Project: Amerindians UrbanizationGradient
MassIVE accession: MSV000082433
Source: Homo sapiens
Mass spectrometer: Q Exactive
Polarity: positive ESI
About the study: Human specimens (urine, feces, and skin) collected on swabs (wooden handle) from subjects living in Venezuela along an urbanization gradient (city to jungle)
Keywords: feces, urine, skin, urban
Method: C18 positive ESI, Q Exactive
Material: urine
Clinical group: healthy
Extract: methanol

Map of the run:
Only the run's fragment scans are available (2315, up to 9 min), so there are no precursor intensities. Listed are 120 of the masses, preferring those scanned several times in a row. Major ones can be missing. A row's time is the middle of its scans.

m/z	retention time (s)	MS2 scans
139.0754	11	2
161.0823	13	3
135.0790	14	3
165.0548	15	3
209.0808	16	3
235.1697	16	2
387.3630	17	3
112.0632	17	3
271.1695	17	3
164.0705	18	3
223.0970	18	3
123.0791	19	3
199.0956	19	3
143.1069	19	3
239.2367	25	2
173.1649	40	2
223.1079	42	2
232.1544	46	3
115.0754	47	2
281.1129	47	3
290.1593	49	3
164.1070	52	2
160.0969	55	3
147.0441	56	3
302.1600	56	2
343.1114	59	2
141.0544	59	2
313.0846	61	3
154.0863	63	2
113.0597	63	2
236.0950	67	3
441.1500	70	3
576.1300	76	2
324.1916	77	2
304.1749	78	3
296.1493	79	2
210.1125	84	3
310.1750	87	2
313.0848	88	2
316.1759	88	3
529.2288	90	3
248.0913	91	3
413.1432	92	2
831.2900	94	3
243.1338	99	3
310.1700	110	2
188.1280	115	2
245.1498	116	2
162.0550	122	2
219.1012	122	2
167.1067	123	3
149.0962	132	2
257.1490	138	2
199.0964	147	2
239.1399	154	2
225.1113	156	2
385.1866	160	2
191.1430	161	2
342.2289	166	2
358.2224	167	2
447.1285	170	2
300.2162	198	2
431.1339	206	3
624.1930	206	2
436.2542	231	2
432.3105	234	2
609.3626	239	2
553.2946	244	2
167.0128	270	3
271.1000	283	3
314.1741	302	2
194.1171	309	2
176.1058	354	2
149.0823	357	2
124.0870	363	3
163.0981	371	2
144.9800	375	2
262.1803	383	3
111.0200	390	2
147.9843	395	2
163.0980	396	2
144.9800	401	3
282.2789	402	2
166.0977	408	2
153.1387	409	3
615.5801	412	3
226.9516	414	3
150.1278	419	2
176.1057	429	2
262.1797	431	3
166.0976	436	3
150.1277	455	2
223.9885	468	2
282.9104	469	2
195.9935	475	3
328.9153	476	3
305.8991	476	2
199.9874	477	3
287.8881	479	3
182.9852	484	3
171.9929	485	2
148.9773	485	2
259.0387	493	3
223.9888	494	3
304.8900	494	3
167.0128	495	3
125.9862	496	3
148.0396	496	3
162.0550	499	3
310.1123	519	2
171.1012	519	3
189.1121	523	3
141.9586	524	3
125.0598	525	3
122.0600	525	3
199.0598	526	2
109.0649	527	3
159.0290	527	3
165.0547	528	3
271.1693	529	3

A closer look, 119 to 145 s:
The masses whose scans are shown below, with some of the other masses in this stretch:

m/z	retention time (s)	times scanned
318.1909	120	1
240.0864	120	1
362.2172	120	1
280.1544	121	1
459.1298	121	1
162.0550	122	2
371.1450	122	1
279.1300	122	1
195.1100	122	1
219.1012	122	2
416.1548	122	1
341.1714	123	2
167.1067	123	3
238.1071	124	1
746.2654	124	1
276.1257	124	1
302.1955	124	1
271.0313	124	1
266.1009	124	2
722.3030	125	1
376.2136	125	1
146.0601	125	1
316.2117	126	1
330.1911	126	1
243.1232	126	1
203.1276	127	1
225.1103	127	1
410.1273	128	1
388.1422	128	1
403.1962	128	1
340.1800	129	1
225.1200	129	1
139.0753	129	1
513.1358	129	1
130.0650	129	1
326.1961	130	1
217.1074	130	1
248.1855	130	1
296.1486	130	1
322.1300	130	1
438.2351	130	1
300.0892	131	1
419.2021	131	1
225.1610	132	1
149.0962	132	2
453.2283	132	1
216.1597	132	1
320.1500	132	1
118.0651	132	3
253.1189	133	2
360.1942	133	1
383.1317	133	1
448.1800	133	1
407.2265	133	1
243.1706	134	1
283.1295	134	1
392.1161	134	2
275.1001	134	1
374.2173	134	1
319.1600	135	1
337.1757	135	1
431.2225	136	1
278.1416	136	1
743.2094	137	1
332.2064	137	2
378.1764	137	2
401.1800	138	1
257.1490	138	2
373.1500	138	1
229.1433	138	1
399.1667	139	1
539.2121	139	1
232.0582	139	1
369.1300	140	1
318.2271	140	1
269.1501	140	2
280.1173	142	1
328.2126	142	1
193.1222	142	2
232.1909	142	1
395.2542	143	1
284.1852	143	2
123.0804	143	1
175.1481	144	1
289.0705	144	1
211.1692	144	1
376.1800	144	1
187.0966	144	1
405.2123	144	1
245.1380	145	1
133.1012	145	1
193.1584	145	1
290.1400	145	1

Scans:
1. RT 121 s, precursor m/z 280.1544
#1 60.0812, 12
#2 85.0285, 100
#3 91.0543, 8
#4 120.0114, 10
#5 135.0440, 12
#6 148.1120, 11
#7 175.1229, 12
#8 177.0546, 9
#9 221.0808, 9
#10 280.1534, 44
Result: Composition C15H22NO4+; not identified further. Likely class: Fatty Acyls.
Peak formulas, by exact mass:
  60.0812 C3H10N+
  85.0285 C4H5O2+
  91.0543 C7H7+
  135.0440 C8H7O2+
  148.1120 C10H14N+
  177.0546 C10H9O3+
  221.0808 C12H13O4+
  280.1534 C15H22NO4+ (precursor)

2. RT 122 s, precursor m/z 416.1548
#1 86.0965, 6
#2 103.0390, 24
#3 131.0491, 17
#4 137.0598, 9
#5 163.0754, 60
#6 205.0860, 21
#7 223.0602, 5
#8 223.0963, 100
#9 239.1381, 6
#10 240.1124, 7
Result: Ion C18H26NO10+, likely [M+NH4]+ of C18H22O10; structure open. Likely class: Organooxygen compounds.
Peak formulas, by exact mass:
  103.0390 C4H7O3+
  131.0491 C9H7O+
  137.0598 C8H9O2+
  163.0754 C10H11O2+
  205.0860 C12H13O3+
  223.0602 C11H11O5+
  223.0963 C12H15O4+
Chance of each structure for C18H22O10 [M+NH4]+:
  0.25 COc1cc(CC2CCC(=O)O2)ccc1OC1OC(C(=O)O)C(O)C(O)C1O
  0.07 COc1ccc(CC2CCC(=O)O2)cc1OC1OC(C(=O)O)C(O)C(O)C1O
  0.68 not listed

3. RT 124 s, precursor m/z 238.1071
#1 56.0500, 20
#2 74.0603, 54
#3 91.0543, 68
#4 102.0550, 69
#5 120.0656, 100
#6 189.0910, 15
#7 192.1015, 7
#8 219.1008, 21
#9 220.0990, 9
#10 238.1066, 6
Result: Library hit: CC(O)C(NC(=O)Cc1ccccc1)C(=O)O; C12H15NO4; [M+H]+. A positional isomer or stereoisomer could give the same spectrum.
Peak formulas, by exact mass:
  56.0500 C3H6N+
  74.0603 C3H8NO+
  91.0543 C7H7+ benzyl/tropylium
  102.0550 C4H8NO2+
  120.0656 C4H10NO3+ (*NC(C(=O)O)C(C)O)
  192.1015 C11H14NO2+
  238.1066 C12H16NO4+ (precursor)

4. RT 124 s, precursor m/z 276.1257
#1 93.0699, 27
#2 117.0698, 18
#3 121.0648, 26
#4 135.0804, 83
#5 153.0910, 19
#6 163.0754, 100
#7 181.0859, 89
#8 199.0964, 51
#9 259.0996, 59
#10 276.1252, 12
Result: Composition C12H22NO4S+; not identified further.
Peak formulas, by exact mass:
  93.0699 C7H9+
  117.0698 C9H9+
  121.0648 C8H9O+
  135.0804 C9H11O+
  153.0910 C9H13O2+
  163.0754 C10H11O2+
  181.0859 C10H13O3+
  199.0964 C10H15O4+
  259.0996 C12H19O4S+
  276.1252 C12H22NO4S+ (precursor)

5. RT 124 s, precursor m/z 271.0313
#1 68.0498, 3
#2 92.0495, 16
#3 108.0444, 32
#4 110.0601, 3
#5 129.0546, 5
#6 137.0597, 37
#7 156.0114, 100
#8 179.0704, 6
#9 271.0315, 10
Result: [M+H]+ of C9H10N4O2S2. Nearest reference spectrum sulfamethizole, Cc1nnc(NS(=O)(=O)c2ccc(N)cc2)s1; the fit is partial, so an isomer is as likely. Compound class: Benzenoids / Benzene and substituted derivatives.
Peak formulas, by exact mass:
  92.0495 C6H6N+
  108.0444 C6H6NO+
  110.0601 C6H8NO+
  156.0114 C6H6NO2S+
  271.0315 C9H11N4O2S2+ (precursor)

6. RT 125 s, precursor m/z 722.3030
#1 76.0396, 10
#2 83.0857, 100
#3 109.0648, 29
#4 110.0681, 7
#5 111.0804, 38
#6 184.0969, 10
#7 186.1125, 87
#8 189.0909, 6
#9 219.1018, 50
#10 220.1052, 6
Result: By mass alone: 111.0804 C7H11O+, 109.0648 C7H9O+, 83.0857 C6H11+, 76.0396 C2H6NO2+.

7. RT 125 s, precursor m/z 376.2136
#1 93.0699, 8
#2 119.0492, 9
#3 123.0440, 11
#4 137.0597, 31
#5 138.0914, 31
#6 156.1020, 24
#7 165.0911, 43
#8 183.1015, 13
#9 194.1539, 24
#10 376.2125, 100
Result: Candidate ion formulas, none certain: C18H34NO5S+, score 0.11. By mass alone: 156.1020 C8H14NO2+, 138.0914 C8H12NO+, 123.0440 C7H7O2+, 93.0699 C7H9+.

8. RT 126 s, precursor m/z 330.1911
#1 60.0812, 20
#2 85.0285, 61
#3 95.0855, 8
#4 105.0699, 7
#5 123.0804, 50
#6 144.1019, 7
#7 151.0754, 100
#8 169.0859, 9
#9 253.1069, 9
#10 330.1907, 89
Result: Level 3: CAR 9:2;O2 | C16H27NO6 | [M+H]+. The places of the oxygens and of any double bond are not determined.
Peak formulas, by exact mass:
  60.0812 C3H10N+
  85.0285 C4H5O2+
  95.0855 C7H11+
  105.0699 C8H9+
  123.0804 C8H11O+
  144.1019 C7H14NO2+
  151.0754 C9H11O2+
  169.0859 C9H13O3+
  253.1069 C13H17O5+
  330.1907 C16H28NO6+ (precursor)

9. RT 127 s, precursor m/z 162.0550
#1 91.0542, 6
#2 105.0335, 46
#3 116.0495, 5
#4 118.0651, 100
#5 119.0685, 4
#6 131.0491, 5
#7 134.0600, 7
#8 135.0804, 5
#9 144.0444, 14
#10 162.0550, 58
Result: Composition C9H8NO2+; not identified further.
Peak formulas, by exact mass:
  91.0542 C7H7+
  105.0335 C7H5O+
  116.0495 C8H6N+
  118.0651 C8H8N+
  134.0600 C8H8NO+
  144.0444 C9H6NO+
  162.0550 C9H8NO2+ (precursor)

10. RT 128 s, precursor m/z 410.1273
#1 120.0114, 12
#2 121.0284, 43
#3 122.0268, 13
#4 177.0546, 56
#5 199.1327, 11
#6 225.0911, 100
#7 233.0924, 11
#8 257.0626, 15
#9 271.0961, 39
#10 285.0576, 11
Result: Candidate ion formulas, none certain: C19H24NO7S+, score 0.36.

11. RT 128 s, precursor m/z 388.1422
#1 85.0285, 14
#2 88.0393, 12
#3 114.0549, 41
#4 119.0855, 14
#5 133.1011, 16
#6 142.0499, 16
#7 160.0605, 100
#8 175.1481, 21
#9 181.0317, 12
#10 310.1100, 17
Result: Ion C17H26NO7S+, likely [M+H]+ of C17H25NO7S; structure open. Likely class: Carboxylic acids and derivatives.
Peak formulas, by exact mass:
  85.0285 C4H5O2+
  88.0393 C3H6NO2+
  114.0549 C5H8NO2+
  119.0855 C9H11+
  133.1011 C10H13+
  142.0499 C6H8NO3+
  160.0605 C6H10NO4+
  175.1481 C13H19+
  181.0317 C9H9O2S+
  310.1100 C15H20NO4S+

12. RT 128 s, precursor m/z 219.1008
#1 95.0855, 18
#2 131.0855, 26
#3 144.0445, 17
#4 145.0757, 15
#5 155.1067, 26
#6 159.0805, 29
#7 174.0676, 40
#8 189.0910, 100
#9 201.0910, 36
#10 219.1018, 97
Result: The ion is best explained as C13H15O3+.
Peak formulas, by exact mass:
  95.0855 C7H11+
  131.0855 C10H11+
  159.0805 C11H11O+
  174.0676 C11H10O2+•
  189.0910 C12H13O2+
  201.0910 C13H13O2+
  219.1018 C13H15O3+ (precursor)

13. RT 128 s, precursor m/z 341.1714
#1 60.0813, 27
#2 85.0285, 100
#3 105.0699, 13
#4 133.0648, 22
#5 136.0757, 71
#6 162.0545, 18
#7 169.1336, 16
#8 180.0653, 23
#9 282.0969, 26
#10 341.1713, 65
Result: Ion formula probably C16H25N2O6+.
Peak formulas, by exact mass:
  60.0813 C3H10N+
  85.0285 C4H5O2+
  105.0699 C8H9+
  133.0648 C9H9O+
  136.0757 C8H10NO+
  162.0545 C9H8NO2+
  169.1336 C9H17N2O+
  180.0653 C9H10NO3+
  282.0969 C13H16NO6+
  341.1713 C16H25N2O6+ (precursor)

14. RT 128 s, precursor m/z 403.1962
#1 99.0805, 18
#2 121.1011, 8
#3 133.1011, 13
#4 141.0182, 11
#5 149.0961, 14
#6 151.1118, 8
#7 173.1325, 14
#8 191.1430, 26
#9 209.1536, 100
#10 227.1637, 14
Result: Ion C19H31O9+, likely [M+H]+ of C19H30O9; structure open.
Peak formulas, by exact mass:
  99.0805 C6H11O+
  121.1011 C9H13+
  133.1011 C10H13+
  141.0182 C6H5O4+
  149.0961 C10H13O+
  151.1118 C10H15O+
  173.1325 C13H17+
  191.1430 C13H19O+
  209.1536 C13H21O2+
  227.1637 C13H23O3+

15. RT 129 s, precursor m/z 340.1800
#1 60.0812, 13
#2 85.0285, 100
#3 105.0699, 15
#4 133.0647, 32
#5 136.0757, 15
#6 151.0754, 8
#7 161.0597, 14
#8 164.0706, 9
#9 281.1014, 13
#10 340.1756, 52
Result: By mass alone: 136.0757 C8H10NO+, 105.0699 C8H9+, 85.0285 C4H5O2+, 60.0812 C3H10N+.

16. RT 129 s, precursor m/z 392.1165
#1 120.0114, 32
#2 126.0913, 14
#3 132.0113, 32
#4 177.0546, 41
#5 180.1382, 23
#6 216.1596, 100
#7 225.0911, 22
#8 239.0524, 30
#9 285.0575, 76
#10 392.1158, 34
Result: By mass alone: 126.0913 C7H12NO+.

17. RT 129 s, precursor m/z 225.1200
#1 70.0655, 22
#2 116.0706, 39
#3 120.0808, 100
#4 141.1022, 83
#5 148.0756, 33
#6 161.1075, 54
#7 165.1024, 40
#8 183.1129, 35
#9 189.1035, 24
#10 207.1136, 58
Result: Ion formula probably C9H18N2NaO3+. The call may need more than this one scan.
Peak formulas, by exact mass:
  70.0655 C4H8N+
  116.0706 C5H10NO2+
  120.0808 C8H10N+
  141.1022 C7H13N2O+
  148.0756 C9H10NO+
  165.1024 C9H13N2O+
  183.1129 C9H15N2O2+

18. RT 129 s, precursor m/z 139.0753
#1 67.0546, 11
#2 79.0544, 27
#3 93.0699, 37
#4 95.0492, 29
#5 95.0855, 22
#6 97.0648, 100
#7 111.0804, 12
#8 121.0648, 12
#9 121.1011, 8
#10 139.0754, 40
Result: Composition C8H11O2+; not identified further.
Peak formulas, by exact mass:
  67.0546 C5H7+
  79.0544 C6H7+
  93.0699 C7H9+
  95.0492 C6H7O+
  95.0855 C7H11+
  97.0648 C6H9O+
  111.0804 C7H11O+
  121.0648 C8H9O+
  139.0754 C8H11O2+ (precursor)

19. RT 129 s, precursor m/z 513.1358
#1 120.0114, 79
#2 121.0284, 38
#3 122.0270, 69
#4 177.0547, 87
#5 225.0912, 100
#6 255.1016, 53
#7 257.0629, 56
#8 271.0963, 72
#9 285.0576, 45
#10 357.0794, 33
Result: Candidate ion formulas, none certain: C22H29N2O8S2+, score 0.27.

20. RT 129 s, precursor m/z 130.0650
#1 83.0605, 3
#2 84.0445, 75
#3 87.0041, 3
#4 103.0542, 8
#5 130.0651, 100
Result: Composition C9H8N+; not identified further. This ion alone may not settle the call.

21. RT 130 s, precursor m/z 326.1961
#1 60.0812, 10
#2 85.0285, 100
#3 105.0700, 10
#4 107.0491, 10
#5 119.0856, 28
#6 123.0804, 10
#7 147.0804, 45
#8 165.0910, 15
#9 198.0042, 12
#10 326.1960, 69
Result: [M+H]+ of CAR 10:3;O, C17H27NO5 (rule-based lipid annotation). The places of the oxygens and of any double bond are not determined.
Peak formulas, by exact mass:
  60.0812 C3H10N+
  85.0285 C4H5O2+
  105.0700 C8H9+
  107.0491 C7H7O+
  119.0856 C9H11+
  123.0804 C8H11O+
  147.0804 C10H11O+
  165.0910 C10H13O2+
  326.1960 C17H28NO5+ (precursor)

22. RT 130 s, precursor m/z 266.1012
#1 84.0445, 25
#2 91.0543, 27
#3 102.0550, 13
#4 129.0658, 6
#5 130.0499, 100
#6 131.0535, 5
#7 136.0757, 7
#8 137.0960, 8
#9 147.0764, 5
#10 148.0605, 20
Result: Tentative: N-Phenylacetylglutamic acid (C13H15NO5, [M+H]+), O=C(O)CCC(NC(=O)Cc1ccccc1)C(=O)O, or a close isomer. Belongs to Organic acids and derivatives / Carboxylic acids and derivatives.
Peak formulas, by exact mass:
  84.0445 C4H6NO+
  91.0543 C7H7+
  102.0550 C4H8NO2+
  130.0499 C5H8NO3+
  148.0605 C5H10NO4+

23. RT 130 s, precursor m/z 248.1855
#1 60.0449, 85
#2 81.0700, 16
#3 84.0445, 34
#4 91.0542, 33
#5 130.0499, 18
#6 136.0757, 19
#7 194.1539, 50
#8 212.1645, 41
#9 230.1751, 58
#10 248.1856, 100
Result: A weak lead: SPB 12:1;O4, C12H25NO4, [M+H]+.
Peak formulas, by exact mass:
  60.0449 C2H6NO+
  81.0700 C6H9+
  84.0445 C4H6NO+
  91.0542 C7H7+
  130.0499 C5H8NO3+
  136.0757 C8H10NO+
  194.1539 C12H20NO+
  212.1645 C12H22NO2+
  230.1751 C12H24NO3+
  248.1856 C12H26NO4+ (precursor)

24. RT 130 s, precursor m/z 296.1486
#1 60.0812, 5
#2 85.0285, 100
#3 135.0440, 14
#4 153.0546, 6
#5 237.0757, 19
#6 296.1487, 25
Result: Composition C15H22NO5+; not identified further.
Peak formulas, by exact mass:
  60.0812 C3H10N+
  85.0285 C4H5O2+
  135.0440 C8H7O2+
  153.0546 C8H9O3+
  237.0757 C12H13O5+
  296.1487 C15H22NO5+ (precursor)

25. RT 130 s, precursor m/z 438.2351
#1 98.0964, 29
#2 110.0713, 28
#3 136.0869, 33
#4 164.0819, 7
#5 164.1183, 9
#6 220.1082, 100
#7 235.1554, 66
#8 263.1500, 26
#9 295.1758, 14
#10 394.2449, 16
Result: Candidate ion formulas, none certain: C20H32N5O6+, score 0.14. Precursor loses CO2 to 394.2449, C8H13NO5 to 235.1554. By mass alone: 164.1183 C9H14N3+, 136.0869 C7H10N3+, 110.0713 C5H8N3+, 98.0964 C6H12N+.

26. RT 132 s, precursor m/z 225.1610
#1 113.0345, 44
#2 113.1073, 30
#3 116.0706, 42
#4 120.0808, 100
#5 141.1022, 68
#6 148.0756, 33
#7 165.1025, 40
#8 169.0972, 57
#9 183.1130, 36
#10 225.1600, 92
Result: By mass alone: 169.0972 C8H13N2O2+, 165.1025 C9H13N2O+, 141.1022 C7H13N2O+, 120.0808 C8H10N+, 116.0706 C5H10NO2+, 113.1073 C6H13N2+, 113.0345 C4H5N2O2+.

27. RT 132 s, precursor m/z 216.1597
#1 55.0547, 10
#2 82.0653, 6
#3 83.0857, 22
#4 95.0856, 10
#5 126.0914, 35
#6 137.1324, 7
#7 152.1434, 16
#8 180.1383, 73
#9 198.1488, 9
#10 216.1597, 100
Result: Composition C11H22NO3+; not identified further.
Peak formulas, by exact mass:
  55.0547 C4H7+
  82.0653 C5H8N+
  83.0857 C6H11+
  95.0856 C7H11+
  126.0914 C7H12NO+
  137.1324 C10H17+
  152.1434 C10H18N+
  180.1383 C11H18NO+
  198.1488 C11H20NO2+
  216.1597 C11H22NO3+ (precursor)

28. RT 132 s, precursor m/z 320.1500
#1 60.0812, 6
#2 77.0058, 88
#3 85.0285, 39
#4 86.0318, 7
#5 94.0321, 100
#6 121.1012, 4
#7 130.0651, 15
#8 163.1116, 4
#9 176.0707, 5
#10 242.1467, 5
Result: By mass alone: 130.0651 C9H8N+, 85.0285 C4H5O2+, 60.0812 C3H10N+.

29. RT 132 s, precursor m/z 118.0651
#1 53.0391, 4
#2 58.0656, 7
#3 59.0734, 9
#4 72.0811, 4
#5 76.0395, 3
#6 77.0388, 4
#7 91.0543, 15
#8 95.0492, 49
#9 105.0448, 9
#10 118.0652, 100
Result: Composition C8H8N+; not identified further.

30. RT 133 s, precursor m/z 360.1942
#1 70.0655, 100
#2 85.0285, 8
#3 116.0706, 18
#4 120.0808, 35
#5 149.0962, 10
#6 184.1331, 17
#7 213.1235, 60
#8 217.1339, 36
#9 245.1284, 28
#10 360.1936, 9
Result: Candidate ion formulas, none certain: C16H30N3O4S+, score 0.16. By mass alone: 149.0962 C10H13O+, 120.0808 C8H10N+, 116.0706 C5H10NO2+, 85.0285 C4H5O2+, 70.0655 C4H8N+.

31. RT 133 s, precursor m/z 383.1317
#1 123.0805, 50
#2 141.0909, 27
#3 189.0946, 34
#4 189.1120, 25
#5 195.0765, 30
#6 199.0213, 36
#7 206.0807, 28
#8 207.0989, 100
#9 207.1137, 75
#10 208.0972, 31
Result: Precursor loses C6H8O6 to 207.0989. By mass alone: 141.0909 C8H13O2+, 123.0805 C8H11O+.

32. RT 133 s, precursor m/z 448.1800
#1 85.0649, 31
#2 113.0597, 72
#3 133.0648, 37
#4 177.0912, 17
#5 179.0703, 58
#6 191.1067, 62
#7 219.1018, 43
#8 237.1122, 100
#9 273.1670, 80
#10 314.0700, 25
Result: Candidate ion formulas, none certain: C23H30NO6S+, score 0.16. By mass alone: 113.0597 C6H9O2+, 85.0649 C5H9O+.

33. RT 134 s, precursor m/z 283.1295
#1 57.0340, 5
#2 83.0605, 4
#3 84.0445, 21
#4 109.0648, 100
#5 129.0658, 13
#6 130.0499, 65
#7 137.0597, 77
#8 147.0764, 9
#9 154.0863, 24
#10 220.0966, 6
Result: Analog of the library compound (CC=CC=CC(=O)NC(CCC(N)=O)C(=O)O); mass difference +42.0106, +C2H2O. So [M+H]+ of C13H18N2O5. The link is tentative.
Peak formulas, by exact mass:
  57.0340 C3H5O+
  83.0605 C4H7N2+
  84.0445 C4H6NO+
  109.0648 C7H9O+
  129.0658 C5H9N2O2+
  130.0499 C5H8NO3+
  137.0597 C8H9O2+
  147.0764 C5H11N2O3+
  154.0863 C8H12NO2+

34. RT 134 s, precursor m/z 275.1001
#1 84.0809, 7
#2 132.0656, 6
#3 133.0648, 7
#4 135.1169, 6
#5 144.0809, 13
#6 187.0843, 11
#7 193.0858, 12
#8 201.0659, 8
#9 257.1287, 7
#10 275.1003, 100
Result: Ion formula probably C12H16N2NaO4+.
Peak formulas, by exact mass:
  84.0809 C5H10N+
  132.0656 C5H10NO3+
  133.0648 C9H9O+
  135.1169 C10H15+
  144.0809 C10H10N+
  187.0843 C9H12N2NaO+
  193.0858 C11H13O3+
  201.0659 C11H9N2O2+
  275.1003 C12H16N2NaO4+ (precursor)

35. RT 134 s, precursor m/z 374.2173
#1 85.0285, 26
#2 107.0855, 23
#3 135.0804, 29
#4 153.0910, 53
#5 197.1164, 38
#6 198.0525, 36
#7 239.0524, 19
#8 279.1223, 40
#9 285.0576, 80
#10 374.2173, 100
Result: Ion C18H32NO7+, likely [M+H]+ of C18H31NO7; structure open.
Peak formulas, by exact mass:
  85.0285 C4H5O2+
  107.0855 C8H11+
  135.0804 C9H11O+
  153.0910 C9H13O2+
  197.1164 C11H17O3+
  198.0525 C9H10O5+•
  279.1223 C15H19O5+
  374.2173 C18H32NO7+ (precursor)

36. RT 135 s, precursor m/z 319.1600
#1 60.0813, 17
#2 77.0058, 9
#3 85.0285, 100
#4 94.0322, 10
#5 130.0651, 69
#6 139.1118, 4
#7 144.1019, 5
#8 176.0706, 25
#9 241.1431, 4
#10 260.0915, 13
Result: By mass alone: 144.1019 C7H14NO2+, 130.0651 C9H8N+, 85.0285 C4H5O2+, 60.0813 C3H10N+.

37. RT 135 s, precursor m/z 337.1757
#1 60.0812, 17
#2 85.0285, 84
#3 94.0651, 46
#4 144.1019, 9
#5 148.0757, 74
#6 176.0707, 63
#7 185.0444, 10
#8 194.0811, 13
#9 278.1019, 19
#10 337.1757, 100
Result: Ion C17H25N2O5+, likely [M+H]+ of C17H24N2O5; structure open.
Peak formulas, by exact mass:
  60.0812 C3H10N+
  85.0285 C4H5O2+
  94.0651 C6H8N+
  144.1019 C7H14NO2+
  148.0757 C9H10NO+
  176.0707 C10H10NO2+
  185.0444 C8H9O5+
  194.0811 C10H12NO3+
  278.1019 C14H16NO5+
  337.1757 C17H25N2O5+ (precursor)
Chance of each structure for C17H24N2O5 [M+H]+:
  0.22 C[N+](C)(C)CC(CC(=O)[O-])OC(=O)CCC(=O)Nc1ccccc1 (in silico)
  0.78 not listed

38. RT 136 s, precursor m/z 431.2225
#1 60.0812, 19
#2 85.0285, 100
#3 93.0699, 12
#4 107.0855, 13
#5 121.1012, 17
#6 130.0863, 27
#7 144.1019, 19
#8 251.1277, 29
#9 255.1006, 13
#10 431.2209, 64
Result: Ion formula probably C20H35N2O6S+.
Peak formulas, by exact mass:
  60.0812 C3H10N+
  85.0285 C4H5O2+
  93.0699 C7H9+
  107.0855 C8H11+
  121.1012 C9H13+
  130.0863 C6H12NO2+
  144.1019 C7H14NO2+
  251.1277 C14H19O4+
  255.1006 C8H19N2O5S+
  431.2209 C20H35N2O6S+ (precursor)

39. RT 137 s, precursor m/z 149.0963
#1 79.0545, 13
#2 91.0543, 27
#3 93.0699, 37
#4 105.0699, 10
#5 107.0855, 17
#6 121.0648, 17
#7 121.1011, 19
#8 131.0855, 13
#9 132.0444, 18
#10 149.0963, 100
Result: Composition C10H13O+; not identified further.
Peak formulas, by exact mass:
  79.0545 C6H7+
  91.0543 C7H7+
  93.0699 C7H9+
  105.0699 C8H9+
  107.0855 C8H11+
  121.0648 C8H9O+
  121.1011 C9H13+
  131.0855 C10H11+
  149.0963 C10H13O+ (precursor)

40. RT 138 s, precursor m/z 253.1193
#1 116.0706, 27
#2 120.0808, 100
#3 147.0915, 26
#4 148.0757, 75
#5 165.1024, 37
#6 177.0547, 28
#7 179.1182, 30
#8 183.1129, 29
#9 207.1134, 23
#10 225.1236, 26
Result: Ion formula probably C12H17N2O4+. Likely class: Carboxylic acids and derivatives.
Peak formulas, by exact mass:
  116.0706 C5H10NO2+
  120.0808 C8H10N+
  147.0915 C9H11N2+
  148.0757 C9H10NO+
  165.1024 C9H13N2O+
  177.0547 C10H9O3+
  179.1182 C10H15N2O+
  183.1129 C9H15N2O2+
  207.1134 C11H15N2O2+
  225.1236 C11H17N2O3+
Chance of each structure for C12H16N2O4 [M+H]+:
  0.17 CC(=O)NC(CCCn1cccc1C=O)C(=O)O (in silico)
  0.83 not listed

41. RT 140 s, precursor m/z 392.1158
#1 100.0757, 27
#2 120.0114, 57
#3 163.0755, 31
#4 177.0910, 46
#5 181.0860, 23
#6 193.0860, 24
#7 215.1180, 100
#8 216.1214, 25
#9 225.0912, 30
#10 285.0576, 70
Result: By mass alone: 100.0757 C5H10NO+.

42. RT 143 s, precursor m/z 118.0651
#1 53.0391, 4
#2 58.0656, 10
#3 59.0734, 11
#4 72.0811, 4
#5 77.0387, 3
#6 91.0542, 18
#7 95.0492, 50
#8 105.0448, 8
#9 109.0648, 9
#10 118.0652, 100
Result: Composition C8H8N+; not identified further.

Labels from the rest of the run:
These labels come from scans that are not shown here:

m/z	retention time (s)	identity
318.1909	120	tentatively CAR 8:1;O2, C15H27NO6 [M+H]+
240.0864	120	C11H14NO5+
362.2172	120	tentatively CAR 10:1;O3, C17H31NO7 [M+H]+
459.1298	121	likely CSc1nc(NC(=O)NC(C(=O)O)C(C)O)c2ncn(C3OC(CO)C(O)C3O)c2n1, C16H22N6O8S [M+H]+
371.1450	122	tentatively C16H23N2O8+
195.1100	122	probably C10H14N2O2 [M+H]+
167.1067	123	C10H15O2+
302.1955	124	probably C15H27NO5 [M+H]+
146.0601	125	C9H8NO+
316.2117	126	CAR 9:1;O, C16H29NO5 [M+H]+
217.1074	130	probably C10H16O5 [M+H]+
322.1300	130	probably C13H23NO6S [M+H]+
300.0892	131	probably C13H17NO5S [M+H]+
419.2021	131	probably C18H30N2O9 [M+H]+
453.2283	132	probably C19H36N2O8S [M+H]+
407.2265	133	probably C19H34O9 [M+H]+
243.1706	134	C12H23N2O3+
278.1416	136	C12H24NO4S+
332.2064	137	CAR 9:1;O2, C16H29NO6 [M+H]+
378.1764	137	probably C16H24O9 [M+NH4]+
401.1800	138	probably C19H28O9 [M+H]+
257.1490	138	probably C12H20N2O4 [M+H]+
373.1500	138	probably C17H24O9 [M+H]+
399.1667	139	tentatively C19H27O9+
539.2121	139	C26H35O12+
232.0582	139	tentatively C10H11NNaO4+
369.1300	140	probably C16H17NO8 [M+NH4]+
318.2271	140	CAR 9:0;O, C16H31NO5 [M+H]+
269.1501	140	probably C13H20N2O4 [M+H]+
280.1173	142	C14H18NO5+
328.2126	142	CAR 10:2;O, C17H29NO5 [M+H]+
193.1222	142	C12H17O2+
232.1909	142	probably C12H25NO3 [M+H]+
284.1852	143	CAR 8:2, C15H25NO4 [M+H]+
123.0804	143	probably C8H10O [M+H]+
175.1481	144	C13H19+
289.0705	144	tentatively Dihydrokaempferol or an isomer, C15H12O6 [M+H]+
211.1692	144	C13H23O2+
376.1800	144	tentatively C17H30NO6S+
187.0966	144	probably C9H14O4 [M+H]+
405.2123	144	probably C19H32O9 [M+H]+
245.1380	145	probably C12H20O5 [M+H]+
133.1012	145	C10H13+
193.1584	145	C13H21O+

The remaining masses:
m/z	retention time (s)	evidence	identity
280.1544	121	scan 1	C15H22NO4+
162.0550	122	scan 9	C9H8NO2+
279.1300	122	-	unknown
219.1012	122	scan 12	C13H15O3+
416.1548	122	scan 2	probably C18H22O10 [M+NH4]+
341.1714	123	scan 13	tentatively C16H25N2O6+
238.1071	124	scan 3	putatively CC(O)C(NC(=O)Cc1ccccc1)C(=O)O, C12H15NO4 [M+H]+
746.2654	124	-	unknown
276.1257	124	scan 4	C12H22NO4S+
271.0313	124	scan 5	tentatively sulfamethizole or an isomer, C9H10N4O2S2 [M+H]+, often an added standard
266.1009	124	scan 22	tentatively N-Phenylacetylglutamic acid or an isomer, C13H15NO5 [M+H]+
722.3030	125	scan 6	unknown
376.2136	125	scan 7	unknown
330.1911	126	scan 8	CAR 9:2;O2, C16H27NO6 [M+H]+
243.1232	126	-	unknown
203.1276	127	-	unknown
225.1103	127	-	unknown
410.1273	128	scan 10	unknown
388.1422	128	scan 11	probably C17H25NO7S [M+H]+
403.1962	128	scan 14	probably C19H30O9 [M+H]+
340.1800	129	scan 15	unknown
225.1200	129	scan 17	tentatively C9H18N2NaO3+
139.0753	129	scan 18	C8H11O2+
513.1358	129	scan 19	unknown
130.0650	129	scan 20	probably C9H8N+
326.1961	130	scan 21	CAR 10:3;O, C17H27NO5 [M+H]+
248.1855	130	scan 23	tentatively SPB 12:1;O4, C12H25NO4 [M+H]+
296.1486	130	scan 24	C15H22NO5+
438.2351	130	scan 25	unknown
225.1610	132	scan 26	unknown
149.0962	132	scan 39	C10H13O+
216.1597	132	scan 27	C11H22NO3+
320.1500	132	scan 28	unknown
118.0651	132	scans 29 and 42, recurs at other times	probably C8H8N+ (perhaps background, or a peak's tail)
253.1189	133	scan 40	tentatively C12H17N2O4+
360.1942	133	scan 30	unknown
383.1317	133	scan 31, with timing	probably [M+Na]+ of the molecule that gives 378.1764 (C16H24O9)
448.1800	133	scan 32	unknown
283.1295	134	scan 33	probably C13H18N2O5 [M+H]+
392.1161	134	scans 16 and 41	unknown
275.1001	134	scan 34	tentatively C12H16N2NaO4+
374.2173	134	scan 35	probably C18H31NO7 [M+H]+
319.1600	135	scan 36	unknown
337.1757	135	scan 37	probably C17H24N2O5 [M+H]+
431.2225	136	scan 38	tentatively C20H35N2O6S+
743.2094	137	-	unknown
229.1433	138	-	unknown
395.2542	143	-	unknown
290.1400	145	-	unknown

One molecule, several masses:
- At 137 s, 2 masses probably come from one molecule, C16H24O9: 378.1764 [M+NH4]+ and 383.1317 [M+Na]+.